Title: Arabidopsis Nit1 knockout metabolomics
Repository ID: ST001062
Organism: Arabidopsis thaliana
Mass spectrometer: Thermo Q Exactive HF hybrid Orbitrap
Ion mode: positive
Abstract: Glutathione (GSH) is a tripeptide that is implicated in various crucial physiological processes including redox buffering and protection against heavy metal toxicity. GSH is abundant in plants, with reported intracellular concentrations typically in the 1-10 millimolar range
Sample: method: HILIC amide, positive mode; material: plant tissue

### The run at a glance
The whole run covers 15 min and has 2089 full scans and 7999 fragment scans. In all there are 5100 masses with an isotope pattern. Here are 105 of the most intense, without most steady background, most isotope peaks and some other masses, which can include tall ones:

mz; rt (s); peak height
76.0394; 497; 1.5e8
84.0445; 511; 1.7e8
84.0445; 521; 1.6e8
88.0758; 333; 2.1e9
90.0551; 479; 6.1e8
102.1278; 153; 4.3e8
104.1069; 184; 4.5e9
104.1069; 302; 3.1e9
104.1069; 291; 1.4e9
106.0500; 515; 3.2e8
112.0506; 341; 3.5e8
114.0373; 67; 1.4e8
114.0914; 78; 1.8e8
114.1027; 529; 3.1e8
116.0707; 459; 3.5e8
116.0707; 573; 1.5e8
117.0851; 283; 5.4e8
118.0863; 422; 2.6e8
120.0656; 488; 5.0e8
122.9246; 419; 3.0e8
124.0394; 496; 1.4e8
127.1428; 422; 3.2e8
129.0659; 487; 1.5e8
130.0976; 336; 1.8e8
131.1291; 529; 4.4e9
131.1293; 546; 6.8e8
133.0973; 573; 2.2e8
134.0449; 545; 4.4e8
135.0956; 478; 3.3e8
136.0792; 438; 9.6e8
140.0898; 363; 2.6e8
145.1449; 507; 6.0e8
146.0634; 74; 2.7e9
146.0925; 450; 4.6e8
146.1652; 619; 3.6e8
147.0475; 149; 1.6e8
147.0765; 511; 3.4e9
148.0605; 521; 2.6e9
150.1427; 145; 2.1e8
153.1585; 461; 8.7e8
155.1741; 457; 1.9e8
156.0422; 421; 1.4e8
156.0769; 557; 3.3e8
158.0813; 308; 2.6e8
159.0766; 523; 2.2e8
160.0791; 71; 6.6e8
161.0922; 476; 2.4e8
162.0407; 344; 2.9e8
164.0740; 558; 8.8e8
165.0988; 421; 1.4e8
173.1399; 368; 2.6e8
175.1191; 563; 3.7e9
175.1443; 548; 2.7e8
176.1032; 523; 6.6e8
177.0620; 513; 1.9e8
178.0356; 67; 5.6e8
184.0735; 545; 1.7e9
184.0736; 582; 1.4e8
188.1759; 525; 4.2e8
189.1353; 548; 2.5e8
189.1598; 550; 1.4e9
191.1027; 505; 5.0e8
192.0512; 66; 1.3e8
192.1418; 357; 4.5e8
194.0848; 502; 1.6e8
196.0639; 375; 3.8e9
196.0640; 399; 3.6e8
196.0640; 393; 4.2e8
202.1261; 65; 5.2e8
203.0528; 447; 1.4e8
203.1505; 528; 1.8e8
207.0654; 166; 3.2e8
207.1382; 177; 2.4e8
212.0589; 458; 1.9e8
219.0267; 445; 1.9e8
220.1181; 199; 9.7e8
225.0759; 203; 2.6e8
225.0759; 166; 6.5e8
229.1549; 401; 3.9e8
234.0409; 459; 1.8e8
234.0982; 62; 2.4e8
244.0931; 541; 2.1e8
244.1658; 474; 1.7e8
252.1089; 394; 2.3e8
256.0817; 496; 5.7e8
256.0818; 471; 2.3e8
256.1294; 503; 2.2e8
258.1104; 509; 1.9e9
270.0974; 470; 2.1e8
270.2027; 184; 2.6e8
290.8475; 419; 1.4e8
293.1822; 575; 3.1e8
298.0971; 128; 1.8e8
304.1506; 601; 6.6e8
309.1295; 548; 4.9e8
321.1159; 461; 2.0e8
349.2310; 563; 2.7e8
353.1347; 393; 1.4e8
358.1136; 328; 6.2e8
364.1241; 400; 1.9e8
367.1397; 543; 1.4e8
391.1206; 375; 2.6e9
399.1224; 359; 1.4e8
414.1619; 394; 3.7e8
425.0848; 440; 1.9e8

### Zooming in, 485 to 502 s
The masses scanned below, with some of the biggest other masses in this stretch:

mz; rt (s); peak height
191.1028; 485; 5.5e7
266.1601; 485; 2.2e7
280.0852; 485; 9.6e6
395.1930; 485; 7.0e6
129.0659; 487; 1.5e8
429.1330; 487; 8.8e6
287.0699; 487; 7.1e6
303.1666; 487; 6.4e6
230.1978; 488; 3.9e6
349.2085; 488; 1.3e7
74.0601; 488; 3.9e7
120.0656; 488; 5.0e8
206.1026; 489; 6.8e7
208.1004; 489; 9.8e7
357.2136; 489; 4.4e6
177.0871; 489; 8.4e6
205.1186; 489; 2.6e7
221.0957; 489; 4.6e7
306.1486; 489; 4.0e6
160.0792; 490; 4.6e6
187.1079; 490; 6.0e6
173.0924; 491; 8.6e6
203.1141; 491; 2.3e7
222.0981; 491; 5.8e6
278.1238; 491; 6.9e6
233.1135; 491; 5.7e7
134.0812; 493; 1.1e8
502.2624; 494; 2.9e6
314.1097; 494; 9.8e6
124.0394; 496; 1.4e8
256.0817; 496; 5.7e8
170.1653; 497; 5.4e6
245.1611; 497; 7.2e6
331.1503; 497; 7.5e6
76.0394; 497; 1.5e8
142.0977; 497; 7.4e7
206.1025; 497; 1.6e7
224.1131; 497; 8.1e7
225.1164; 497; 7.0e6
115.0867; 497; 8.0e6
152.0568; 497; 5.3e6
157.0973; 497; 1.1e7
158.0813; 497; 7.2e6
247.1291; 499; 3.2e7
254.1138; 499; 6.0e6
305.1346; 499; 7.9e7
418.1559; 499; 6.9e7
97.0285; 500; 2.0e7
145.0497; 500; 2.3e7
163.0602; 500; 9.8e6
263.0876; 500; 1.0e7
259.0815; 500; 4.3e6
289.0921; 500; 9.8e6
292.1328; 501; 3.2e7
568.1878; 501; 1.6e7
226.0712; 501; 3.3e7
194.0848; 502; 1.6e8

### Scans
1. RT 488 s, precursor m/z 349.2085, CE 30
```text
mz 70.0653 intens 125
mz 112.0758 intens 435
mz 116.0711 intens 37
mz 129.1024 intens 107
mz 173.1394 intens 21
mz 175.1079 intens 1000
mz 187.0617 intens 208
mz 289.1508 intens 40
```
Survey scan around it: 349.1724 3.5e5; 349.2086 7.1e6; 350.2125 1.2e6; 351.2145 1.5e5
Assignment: Ion formula C14H29N4O6+; adduct and structure open.
Peak formulas, by exact mass: 289.1508 = C11H21N4O5+ loss of C3H8O; 187.0617 = C9H7N4O+; 175.1079 = C7H15N2O3+ loss of C7H14N2O3; 129.1024 = C6H13N2O+; 112.0758 = C6H10NO+; 70.0653 = C4H8N+

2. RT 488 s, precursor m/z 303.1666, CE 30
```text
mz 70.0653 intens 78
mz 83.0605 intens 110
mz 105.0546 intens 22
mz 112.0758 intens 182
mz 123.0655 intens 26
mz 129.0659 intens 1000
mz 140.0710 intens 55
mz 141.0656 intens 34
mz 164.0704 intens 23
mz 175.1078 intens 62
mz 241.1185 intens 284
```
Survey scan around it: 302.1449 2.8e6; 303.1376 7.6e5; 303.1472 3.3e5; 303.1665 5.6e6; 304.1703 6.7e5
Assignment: Ion formula C12H23N4O5+; adduct and structure open. Class: Carboxylic acids and derivatives.
Peak formulas, by exact mass: 241.1185 = C11H17N2O4+ loss of CH6N2O; 175.1078 = C7H15N2O3+ loss of C5H8N2O2; 140.0710 = C7H10NO2+ loss of C5H13N3O3; 129.0659 = C5H9N2O2+ loss of C7H14N2O3; 112.0758 = C6H10NO+ loss of C6H13N3O4; 83.0605 = C4H7N2+; 70.0653 = C4H8N+

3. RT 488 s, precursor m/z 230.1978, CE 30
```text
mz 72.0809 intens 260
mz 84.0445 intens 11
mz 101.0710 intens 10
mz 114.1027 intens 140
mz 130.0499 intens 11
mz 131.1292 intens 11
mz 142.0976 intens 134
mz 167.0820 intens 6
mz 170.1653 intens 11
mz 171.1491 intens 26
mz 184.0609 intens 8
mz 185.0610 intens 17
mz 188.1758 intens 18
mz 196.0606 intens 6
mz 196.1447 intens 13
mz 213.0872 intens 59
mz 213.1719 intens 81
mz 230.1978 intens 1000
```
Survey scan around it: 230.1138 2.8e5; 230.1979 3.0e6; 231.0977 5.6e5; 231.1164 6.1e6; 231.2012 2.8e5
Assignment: C10H24N5O+; most likely C10H23N5O as [M+H]+. No structure assigned.
Peak formulas, by exact mass: 230.1978 = C10H24N5O+ (precursor); 213.1719 = C10H21N4O+ loss of NH3; 188.1758 = C9H22N3O+ loss of CH2N2; 171.1491 = C9H19N2O+ loss of CH5N3; 170.1653 = C9H20N3+ loss of CH4N2O; 142.0976 = C6H12N3O+ loss of C4H12N2; 131.1292 = C5H15N4+ loss of C5H9NO; 114.1027 = C5H12N3+ loss of C5H12N2O; 84.0445 = C4H6NO+ loss of C6H18N4; 72.0809 = C4H10N+ loss of C6H14N4O
Structure candidates for C10H23N5O [M+H]+, most likely first: CC(C)C(N)C(=O)NCCCCNC(=N)N (in silico): 15%; CC(C)C(NC(=O)C(N)CCCN)C(=N)N: 4%; N=C(NCCCCN)NCCCCNC=O (in silico): 3%; other: 78%

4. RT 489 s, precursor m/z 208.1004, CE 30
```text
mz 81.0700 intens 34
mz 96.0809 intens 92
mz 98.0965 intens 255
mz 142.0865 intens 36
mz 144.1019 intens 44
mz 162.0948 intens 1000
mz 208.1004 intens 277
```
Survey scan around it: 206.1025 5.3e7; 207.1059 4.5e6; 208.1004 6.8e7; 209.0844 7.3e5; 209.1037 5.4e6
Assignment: C8H18NO3S+; most likely C8H17NO3S as [M+H]+. No structure assigned.
Peak formulas, by exact mass: 208.1004 = C8H18NO3S+ (precursor); 162.0948 = C7H16NOS+ loss of CH2O2; 144.1019 = C7H14NO2+ loss of CH4OS; 98.0965 = C6H12N+ loss of C2H6O3S; 96.0809 = C6H10N+
Structure candidates for C8H17NO3S [M+H]+, most likely first: CS(=O)CCCCCC(N)C(=O)O (in silico): 9%; N-hydroxytrihomomethionine, CSCCCCCC(NO)C(=O)O: 4%; other: 87%

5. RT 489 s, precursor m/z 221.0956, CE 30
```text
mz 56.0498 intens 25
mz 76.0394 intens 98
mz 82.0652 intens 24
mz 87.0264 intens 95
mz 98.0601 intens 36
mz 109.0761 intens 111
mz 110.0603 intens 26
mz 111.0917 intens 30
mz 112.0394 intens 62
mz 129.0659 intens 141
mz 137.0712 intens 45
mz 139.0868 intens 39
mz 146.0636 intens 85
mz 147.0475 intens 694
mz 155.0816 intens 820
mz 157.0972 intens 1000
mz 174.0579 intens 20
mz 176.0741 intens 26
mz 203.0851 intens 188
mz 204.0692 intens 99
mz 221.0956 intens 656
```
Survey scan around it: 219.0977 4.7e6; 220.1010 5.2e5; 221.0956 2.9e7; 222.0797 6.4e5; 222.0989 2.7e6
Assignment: C8H17N2O3S+; most likely C8H16N2O3S as [M+H]+. No structure assigned.
Peak formulas, by exact mass: 221.0956 = C8H17N2O3S+ (precursor); 204.0692 = C8H14NO3S+ loss of NH3; 203.0851 = C8H15N2O2S+ loss of H2O; 157.0972 = C7H13N2O2+ loss of CH4OS; 155.0816 = C7H11N2O2+; 147.0475 = C6H11O2S+ loss of C2H6N2O; 146.0636 = C6H12NOS+ loss of C2H5NO2; 137.0712 = C7H9N2O+; 129.0659 = C5H9N2O2+ loss of C3H8OS; 112.0394 = C5H6NO2+; 109.0761 = C6H9N2+; 87.0264 = C4H7S+ loss of C4H10N2O3; 76.0394 = C2H6NO2+ loss of C6H11NOS

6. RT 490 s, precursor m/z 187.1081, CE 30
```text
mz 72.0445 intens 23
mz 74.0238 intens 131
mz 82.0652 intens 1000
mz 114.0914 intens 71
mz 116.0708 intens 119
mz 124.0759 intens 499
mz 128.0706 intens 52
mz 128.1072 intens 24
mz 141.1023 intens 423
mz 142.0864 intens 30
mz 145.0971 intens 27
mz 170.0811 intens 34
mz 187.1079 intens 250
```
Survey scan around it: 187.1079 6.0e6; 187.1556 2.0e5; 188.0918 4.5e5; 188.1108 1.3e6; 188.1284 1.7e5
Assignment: Ion formula C8H15N2O3+; adduct and structure open.
Peak formulas, by exact mass: 187.1079 = C8H15N2O3+ (precursor); 141.1023 = C7H13N2O+ loss of CH2O2; 128.0706 = C6H10NO2+ loss of C2H5NO; 124.0759 = C7H10NO+ loss of CH5NO2; 116.0708 = C5H10NO2+ loss of C3H5NO; 114.0914 = C6H12NO+ loss of C2H3NO2; 82.0652 = C5H8N+ loss of C3H7NO3; 74.0238 = C2H4NO2+ loss of C6H11NO

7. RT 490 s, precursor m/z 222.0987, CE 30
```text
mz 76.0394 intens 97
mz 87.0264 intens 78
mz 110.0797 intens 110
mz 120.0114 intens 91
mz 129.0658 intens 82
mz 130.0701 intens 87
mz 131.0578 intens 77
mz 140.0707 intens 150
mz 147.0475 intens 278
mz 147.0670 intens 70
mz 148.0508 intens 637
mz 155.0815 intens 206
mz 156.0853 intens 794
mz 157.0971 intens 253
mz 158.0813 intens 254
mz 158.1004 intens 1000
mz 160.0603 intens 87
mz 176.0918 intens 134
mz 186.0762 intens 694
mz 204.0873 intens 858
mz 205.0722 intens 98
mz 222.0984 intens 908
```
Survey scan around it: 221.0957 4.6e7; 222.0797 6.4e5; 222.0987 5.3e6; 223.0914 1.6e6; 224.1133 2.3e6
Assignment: Ion formula C8H17N2O3S+; adduct and structure open. What was isolated is the M+1 isotope of that ion.

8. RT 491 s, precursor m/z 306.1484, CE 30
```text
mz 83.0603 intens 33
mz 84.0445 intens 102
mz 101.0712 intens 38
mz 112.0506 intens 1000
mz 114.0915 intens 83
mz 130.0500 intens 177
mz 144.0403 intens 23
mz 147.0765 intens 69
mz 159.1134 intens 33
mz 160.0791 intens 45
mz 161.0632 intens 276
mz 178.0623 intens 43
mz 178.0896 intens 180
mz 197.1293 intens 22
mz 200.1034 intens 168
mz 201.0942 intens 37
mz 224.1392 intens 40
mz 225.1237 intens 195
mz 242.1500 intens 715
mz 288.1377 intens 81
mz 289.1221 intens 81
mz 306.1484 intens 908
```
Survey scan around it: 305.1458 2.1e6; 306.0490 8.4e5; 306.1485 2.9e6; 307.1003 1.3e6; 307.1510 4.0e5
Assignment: [M+H]+ of C11H20N4O6; a weak lead is Nopaline, N=C(N)NCCCC(NC(CCC(=O)O)C(=O)O)C(=O)O or something close to it. What was isolated is the M+1 isotope of that ion.

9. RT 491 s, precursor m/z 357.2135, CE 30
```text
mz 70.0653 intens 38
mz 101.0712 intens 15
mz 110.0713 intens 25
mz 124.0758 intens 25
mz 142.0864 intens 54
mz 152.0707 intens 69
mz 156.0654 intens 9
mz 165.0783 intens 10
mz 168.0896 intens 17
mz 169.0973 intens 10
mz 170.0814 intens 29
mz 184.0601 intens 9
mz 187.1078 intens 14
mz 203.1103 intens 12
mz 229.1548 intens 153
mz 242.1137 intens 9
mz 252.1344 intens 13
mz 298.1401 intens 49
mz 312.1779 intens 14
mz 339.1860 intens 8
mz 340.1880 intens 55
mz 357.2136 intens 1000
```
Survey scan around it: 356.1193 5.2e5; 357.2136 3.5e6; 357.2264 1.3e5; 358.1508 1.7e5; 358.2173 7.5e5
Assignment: Tentative composition C16H29N4O5+.
Peak formulas, by exact mass: 357.2136 = C16H29N4O5+ (precursor); 340.1880 = C16H26N3O5+ loss of NH3; 298.1401 = C13H20N3O5+ loss of C3H9N; 252.1344 = C12H18N3O3+ loss of C4H11NO2; 242.1137 = C10H16N3O4+ loss of C6H13NO; 229.1548 = C11H21N2O3+ loss of C5H8N2O2; 187.1078 = C8H15N2O3+ loss of C8H14N2O2; 184.0601 = C8H10NO4+ loss of C8H19N3O; 170.0814 = C8H12NO3+ loss of C8H17N3O2; 169.0973 = C8H13N2O2+ loss of C8H16N2O3; 168.0896 = C8H12N2O2+•; 156.0654 = C7H10NO3+; 152.0707 = C8H10NO2+; 142.0864 = C7H12NO2+; 124.0758 = C7H10NO+; 110.0713 = C5H8N3+; 101.0712 = C4H9N2O+; 70.0653 = C4H8N+

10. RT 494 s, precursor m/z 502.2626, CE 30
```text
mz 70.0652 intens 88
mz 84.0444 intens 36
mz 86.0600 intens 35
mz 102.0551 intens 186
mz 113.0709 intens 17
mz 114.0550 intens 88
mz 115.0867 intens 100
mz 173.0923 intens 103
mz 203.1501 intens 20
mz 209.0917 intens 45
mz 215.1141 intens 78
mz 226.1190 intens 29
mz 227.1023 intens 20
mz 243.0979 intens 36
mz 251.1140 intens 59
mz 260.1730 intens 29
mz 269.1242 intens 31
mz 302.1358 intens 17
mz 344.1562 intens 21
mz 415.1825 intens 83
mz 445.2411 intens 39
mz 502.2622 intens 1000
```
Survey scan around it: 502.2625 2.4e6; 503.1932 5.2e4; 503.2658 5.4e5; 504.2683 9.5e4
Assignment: C20H36N7O8+; most likely C20H35N7O8 as [M+H]+. No structure assigned.
Peak formulas, by exact mass: 502.2622 = C20H36N7O8+ (precursor); 445.2411 = C18H33N6O7+ loss of C2H3NO; 415.1825 = C17H27N4O8+ loss of C3H9N3; 344.1562 = C13H22N5O6+ loss of C7H14N2O2; 302.1358 = C12H20N3O6+; 251.1140 = C11H15N4O3+; 243.0979 = C10H15N2O5+; 227.1023 = C10H15N2O4+; 226.1190 = C10H16N3O3+; 215.1141 = C8H15N4O3+; 209.0917 = C10H13N2O3+; 203.1501 = C8H19N4O2+; 173.0923 = C7H13N2O3+; 115.0867 = C5H11N2O+; 114.0550 = C5H8NO2+; 113.0709 = C5H9N2O+; 102.0551 = C4H8NO2+; 86.0600 = C4H8NO+; 84.0444 = C4H6NO+; 70.0652 = C4H8N+

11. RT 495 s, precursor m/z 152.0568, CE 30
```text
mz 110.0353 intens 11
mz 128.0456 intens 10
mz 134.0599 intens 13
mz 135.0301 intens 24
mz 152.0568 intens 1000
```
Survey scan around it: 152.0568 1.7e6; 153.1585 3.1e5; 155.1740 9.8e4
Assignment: Ion formula C5H6N5O+; adduct and structure open.
Peak formulas, by exact mass: 152.0568 = C5H6N5O+ (precursor); 135.0301 = C5H3N4O+ loss of NH3; 110.0353 = C4H4N3O+ loss of CH2N2

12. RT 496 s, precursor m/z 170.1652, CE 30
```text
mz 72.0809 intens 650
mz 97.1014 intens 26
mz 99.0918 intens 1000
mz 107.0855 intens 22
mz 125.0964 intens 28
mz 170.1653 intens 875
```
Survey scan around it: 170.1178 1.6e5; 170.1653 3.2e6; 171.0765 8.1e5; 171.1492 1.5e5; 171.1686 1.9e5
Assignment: C9H20N3+; most likely C9H19N3 as [M+H]+. No structure assigned.
Peak formulas, by exact mass: 170.1653 = C9H20N3+ (precursor); 99.0918 = C5H11N2+ loss of C4H9N; 72.0809 = C4H10N+ loss of C5H10N2

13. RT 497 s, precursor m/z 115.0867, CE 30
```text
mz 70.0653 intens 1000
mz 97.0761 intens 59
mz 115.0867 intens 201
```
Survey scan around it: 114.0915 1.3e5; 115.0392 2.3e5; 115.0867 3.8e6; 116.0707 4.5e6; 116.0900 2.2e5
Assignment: C5H11N2O+; most likely C5H10N2O as [M+H]+. No structure assigned.
Peak formulas, by exact mass: 115.0867 = C5H11N2O+ (precursor); 97.0761 = C5H9N2+ loss of H2O; 70.0653 = C4H8N+ loss of CH3NO
Structure candidates, most likely first: 3-aminopiperidin-2-one, NC1CCCNC1=O as [M+H]+: 15%; Ornithine, NCCCC(N)C(=O)O as [M+H-H2O]+: 15%; other: 70%

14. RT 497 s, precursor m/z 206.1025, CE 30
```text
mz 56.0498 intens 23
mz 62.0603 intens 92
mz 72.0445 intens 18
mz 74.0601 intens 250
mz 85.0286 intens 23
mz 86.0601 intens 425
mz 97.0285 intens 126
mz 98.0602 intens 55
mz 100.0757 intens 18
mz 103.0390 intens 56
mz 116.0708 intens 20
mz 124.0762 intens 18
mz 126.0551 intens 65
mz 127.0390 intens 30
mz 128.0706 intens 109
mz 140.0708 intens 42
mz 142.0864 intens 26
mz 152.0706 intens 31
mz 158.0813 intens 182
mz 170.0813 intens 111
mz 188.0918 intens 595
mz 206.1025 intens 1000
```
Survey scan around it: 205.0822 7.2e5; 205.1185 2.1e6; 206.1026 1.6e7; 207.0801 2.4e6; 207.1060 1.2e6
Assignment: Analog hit: N-methyldeoxynojirimycin | CN1CC(O)C(O)C(O)C1CO | [M+H]+ | delta +27.9949 | +CO. Likely C8H15NO5, observed as [M+H]+. The scaffold is a hypothesis.
Peak formulas, by exact mass: 206.1025 = C8H16NO5+ (precursor); 188.0918 = C8H14NO4+ loss of H2O; 170.0813 = C8H12NO3+ loss of 2 H2O; 152.0706 = C8H10NO2+ loss of 3 H2O; 142.0864 = C7H12NO2+ loss of CH2O2 + H2O; 140.0708 = C7H10NO2+; 128.0706 = C6H10NO2+ loss of C2H6O3; 124.0762 = C7H10NO+; 116.0708 = C5H10NO2+ loss of C3H6O3; 100.0757 = C5H10NO+ loss of C3H6O4; 98.0602 = C5H8NO+ loss of C3H8O4; 97.0285 = C5H5O2+; 86.0601 = C4H8NO+ loss of C4H8O4; 85.0286 = C4H5O2+ loss of C4H11NO3; 74.0601 = C3H8NO+ loss of C5H8O4

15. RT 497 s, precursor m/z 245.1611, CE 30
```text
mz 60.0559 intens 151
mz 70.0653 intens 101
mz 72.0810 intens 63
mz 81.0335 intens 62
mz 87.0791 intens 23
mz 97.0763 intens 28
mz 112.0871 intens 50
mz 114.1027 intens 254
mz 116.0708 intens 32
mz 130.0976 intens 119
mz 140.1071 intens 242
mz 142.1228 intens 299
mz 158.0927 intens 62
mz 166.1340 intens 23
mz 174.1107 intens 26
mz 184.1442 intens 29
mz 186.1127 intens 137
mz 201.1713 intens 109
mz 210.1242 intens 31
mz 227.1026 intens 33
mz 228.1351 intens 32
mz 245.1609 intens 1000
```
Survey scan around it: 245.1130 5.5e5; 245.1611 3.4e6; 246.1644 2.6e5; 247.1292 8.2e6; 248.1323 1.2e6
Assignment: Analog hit: Octopine | CC(NC(CCCN=C(N)N)C(=O)O)C(=O)O | [M+H]+ | delta -1.9793 | +CH2 -O. So [M+H]+ of C10H20N4O3. The formula is firmer than the structure.
Peak formulas, by exact mass: 245.1609 = C10H21N4O3+ (precursor); 228.1351 = C10H18N3O3+ loss of NH3; 186.1127 = C9H16NO3+ loss of CH5N3; 158.0927 = C6H12N3O2+ loss of C4H9NO; 142.1228 = C8H16NO+ loss of C2H5N3O2; 140.1071 = C8H14NO+ loss of C2H7N3O2; 130.0976 = C5H12N3O+ loss of C5H9NO2; 116.0708 = C5H10NO2+ loss of C5H11N3O; 114.1027 = C5H12N3+ loss of C5H9NO3; 112.0871 = C5H10N3+ loss of C5H11NO3; 97.0763 = C5H9N2+ loss of C5H12N2O3; 72.0810 = C4H10N+ loss of C6H11N3O3; 70.0653 = C4H8N+ loss of C6H13N3O3

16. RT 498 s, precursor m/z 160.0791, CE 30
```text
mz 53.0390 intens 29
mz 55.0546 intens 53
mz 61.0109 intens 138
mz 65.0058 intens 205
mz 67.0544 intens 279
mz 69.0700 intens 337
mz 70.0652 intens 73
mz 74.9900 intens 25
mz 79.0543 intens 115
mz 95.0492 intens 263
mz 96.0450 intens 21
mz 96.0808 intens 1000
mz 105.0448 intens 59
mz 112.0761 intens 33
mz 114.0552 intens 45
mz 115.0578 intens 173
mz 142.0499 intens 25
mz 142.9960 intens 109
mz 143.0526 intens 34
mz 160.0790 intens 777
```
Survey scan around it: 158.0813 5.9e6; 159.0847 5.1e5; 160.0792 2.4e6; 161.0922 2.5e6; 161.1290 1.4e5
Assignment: Ion formula C7H14NOS+; adduct and structure open.
Peak formulas, by exact mass: 160.0790 = C7H14NOS+ (precursor); 115.0578 = C6H11S+ loss of CH3NO; 96.0808 = C6H10N+ loss of CH4OS; 95.0492 = C6H7O+; 79.0543 = C6H7+; 70.0652 = C4H8N+ loss of C3H6OS; 69.0700 = C5H9+ loss of C2H5NOS; 67.0544 = C5H7+ loss of C2H7NOS; 65.0058 = CH5OS+ loss of C6H9N; 61.0109 = C2H5S+ loss of C5H9NO; 55.0546 = C4H7+ loss of C3H7NOS

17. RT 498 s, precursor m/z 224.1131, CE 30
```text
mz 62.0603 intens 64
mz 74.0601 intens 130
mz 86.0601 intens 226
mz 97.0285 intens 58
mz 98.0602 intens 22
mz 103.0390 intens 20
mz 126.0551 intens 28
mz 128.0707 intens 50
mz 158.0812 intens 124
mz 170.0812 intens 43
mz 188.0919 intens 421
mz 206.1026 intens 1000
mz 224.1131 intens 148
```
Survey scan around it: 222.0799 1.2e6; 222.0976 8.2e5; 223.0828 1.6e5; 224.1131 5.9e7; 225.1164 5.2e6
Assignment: C8H18NO6+; most likely C8H17NO6 as [M+H]+. No structure assigned.
Peak formulas, by exact mass: 224.1131 = C8H18NO6+ (precursor); 206.1026 = C8H16NO5+ loss of H2O; 188.0919 = C8H14NO4+ loss of 2 H2O; 170.0812 = C8H12NO3+ loss of 3 H2O; 158.0812 = C7H12NO3+; 128.0707 = C6H10NO2+; 97.0285 = C5H5O2+; 86.0601 = C4H8NO+ loss of C4H10O5; 74.0601 = C3H8NO+ loss of C5H10O5; 62.0603 = C2H8NO+ loss of C6H10O5
Structure candidates for C8H17NO6 [M+H]+, most likely first: O=CC(NCCO)C(O)C(O)C(O)CO (in silico): 12%; 3-(2-hydroxyethylamino)-6-(hydroxymethyl)oxane-2,4,5-triol, OCCNC1C(O)OC(CO)C(O)C1O: 7%; OCCNCC1OC(O)(CO)C(O)C1O: 4%; other: 77%

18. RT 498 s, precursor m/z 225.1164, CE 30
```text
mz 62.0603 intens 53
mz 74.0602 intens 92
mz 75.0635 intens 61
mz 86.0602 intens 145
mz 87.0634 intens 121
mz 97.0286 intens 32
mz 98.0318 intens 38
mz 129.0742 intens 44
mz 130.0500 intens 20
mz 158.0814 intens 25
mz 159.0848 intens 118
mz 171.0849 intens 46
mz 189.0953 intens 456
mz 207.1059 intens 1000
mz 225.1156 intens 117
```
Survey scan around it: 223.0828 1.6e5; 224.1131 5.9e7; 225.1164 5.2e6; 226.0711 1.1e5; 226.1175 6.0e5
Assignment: Ion formula C8H18NO6+; adduct and structure open. What was isolated is the M+1 isotope of that ion.

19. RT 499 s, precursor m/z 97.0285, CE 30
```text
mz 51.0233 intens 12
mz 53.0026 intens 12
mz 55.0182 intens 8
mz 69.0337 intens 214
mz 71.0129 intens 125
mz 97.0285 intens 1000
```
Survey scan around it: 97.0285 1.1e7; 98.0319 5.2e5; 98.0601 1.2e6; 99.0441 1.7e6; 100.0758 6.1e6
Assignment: Ion formula C5H5O2+; adduct and structure open.
Peak formulas, by exact mass: 97.0285 = C5H5O2+ (precursor); 71.0129 = C3H3O2+ loss of C2H2; 69.0337 = C4H5O+ loss of CO; 53.0026 = C3HO+ loss of C2H4O; 51.0233 = C4H3+ loss of CH2O2

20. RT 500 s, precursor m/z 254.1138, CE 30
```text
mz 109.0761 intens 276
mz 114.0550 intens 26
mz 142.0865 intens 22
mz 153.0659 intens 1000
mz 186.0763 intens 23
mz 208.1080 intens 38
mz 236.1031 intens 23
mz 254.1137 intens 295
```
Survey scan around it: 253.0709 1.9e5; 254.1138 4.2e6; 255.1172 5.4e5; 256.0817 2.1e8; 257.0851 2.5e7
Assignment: C11H16N3O4+; most likely C11H15N3O4 as [M+H]+. No structure assigned.
Peak formulas, by exact mass: 254.1137 = C11H16N3O4+ (precursor); 153.0659 = C7H9N2O2+ loss of C4H7NO2; 109.0761 = C6H9N2+ loss of C5H7NO4

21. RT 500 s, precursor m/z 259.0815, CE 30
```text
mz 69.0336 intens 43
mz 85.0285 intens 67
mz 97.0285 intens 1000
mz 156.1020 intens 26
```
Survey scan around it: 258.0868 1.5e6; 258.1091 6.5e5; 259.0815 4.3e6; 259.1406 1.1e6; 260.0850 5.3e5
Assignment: Ion formula C11H15O7+; adduct and structure open.
Peak formulas, by exact mass: 97.0285 = C5H5O2+ loss of C6H10O5; 85.0285 = C4H5O2+ loss of C7H10O5; 69.0336 = C4H5O+ loss of C7H10O6

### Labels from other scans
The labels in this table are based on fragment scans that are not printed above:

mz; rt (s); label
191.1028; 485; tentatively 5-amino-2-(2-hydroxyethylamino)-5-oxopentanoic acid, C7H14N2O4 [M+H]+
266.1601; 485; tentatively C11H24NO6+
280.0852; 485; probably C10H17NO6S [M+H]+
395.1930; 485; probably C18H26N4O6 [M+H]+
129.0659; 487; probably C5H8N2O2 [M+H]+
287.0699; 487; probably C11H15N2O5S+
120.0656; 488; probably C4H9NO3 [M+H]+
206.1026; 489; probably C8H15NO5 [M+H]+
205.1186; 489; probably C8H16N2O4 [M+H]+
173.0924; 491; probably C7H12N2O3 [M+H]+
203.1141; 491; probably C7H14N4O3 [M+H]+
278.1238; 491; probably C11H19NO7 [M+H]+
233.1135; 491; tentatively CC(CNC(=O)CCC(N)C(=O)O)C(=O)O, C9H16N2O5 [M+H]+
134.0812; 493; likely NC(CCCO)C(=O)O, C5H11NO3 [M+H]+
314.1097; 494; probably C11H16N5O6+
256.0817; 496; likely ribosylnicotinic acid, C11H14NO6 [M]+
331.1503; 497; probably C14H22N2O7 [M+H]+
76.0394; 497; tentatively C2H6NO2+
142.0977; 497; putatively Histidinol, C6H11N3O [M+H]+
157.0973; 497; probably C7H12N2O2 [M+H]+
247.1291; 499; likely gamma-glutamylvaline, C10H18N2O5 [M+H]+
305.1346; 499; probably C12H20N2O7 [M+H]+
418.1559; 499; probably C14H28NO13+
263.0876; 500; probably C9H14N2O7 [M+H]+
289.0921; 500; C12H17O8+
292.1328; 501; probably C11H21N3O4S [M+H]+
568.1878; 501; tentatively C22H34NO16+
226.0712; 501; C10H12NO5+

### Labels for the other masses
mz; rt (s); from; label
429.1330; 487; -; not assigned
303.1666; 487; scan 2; C12H23N4O5+
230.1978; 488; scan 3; probably C10H23N5O [M+H]+
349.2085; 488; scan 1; C14H29N4O6+
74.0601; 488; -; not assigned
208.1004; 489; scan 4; probably C8H17NO3S [M+H]+
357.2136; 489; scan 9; tentatively C16H29N4O5+
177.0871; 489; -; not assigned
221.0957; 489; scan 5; probably C8H16N2O3S [M+H]+
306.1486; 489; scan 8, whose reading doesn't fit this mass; not assigned
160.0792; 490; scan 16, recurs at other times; C7H14NOS+ (perhaps background, or a peak's tail)
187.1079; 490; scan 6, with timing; probably [M+H-H2O]+ of the molecule that gives 205.1186 (C8H16N2O4)
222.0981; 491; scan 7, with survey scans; probably an isotope peak of 221.0957
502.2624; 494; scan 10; probably C20H35N7O8 [M+H]+
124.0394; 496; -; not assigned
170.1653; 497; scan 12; probably C9H19N3 [M+H]+
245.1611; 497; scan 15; probably C10H20N4O3 [M+H]+
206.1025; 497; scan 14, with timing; probably [M+H-H2O]+ of the molecule that gives 224.1131 (C8H17NO6)
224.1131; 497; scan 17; probably C8H17NO6 [M+H]+
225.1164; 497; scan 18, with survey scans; probably an isotope peak of 224.1131
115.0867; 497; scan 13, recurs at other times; probably C5H10N2O [M+H]+ (perhaps background, or a peak's tail)
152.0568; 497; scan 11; C5H6N5O+
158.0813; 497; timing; probably an in-source fragment of the molecule that gives 224.1131 (C8H17NO6)
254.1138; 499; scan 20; probably C11H15N3O4 [M+H]+
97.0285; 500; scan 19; C5H5O2+
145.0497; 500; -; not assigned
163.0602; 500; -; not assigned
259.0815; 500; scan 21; C11H15O7+
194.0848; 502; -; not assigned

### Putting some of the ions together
- At 489 s, 2 masses probably come from one molecule, C8H16N2O4: 205.1186 [M+H]+ and 187.1079 [M+H-H2O]+.
- At 497 s, 3 masses probably come from one molecule, C8H17NO6: 224.1131 [M+H]+, 206.1025 [M+H-H2O]+ and 158.0813 fragment.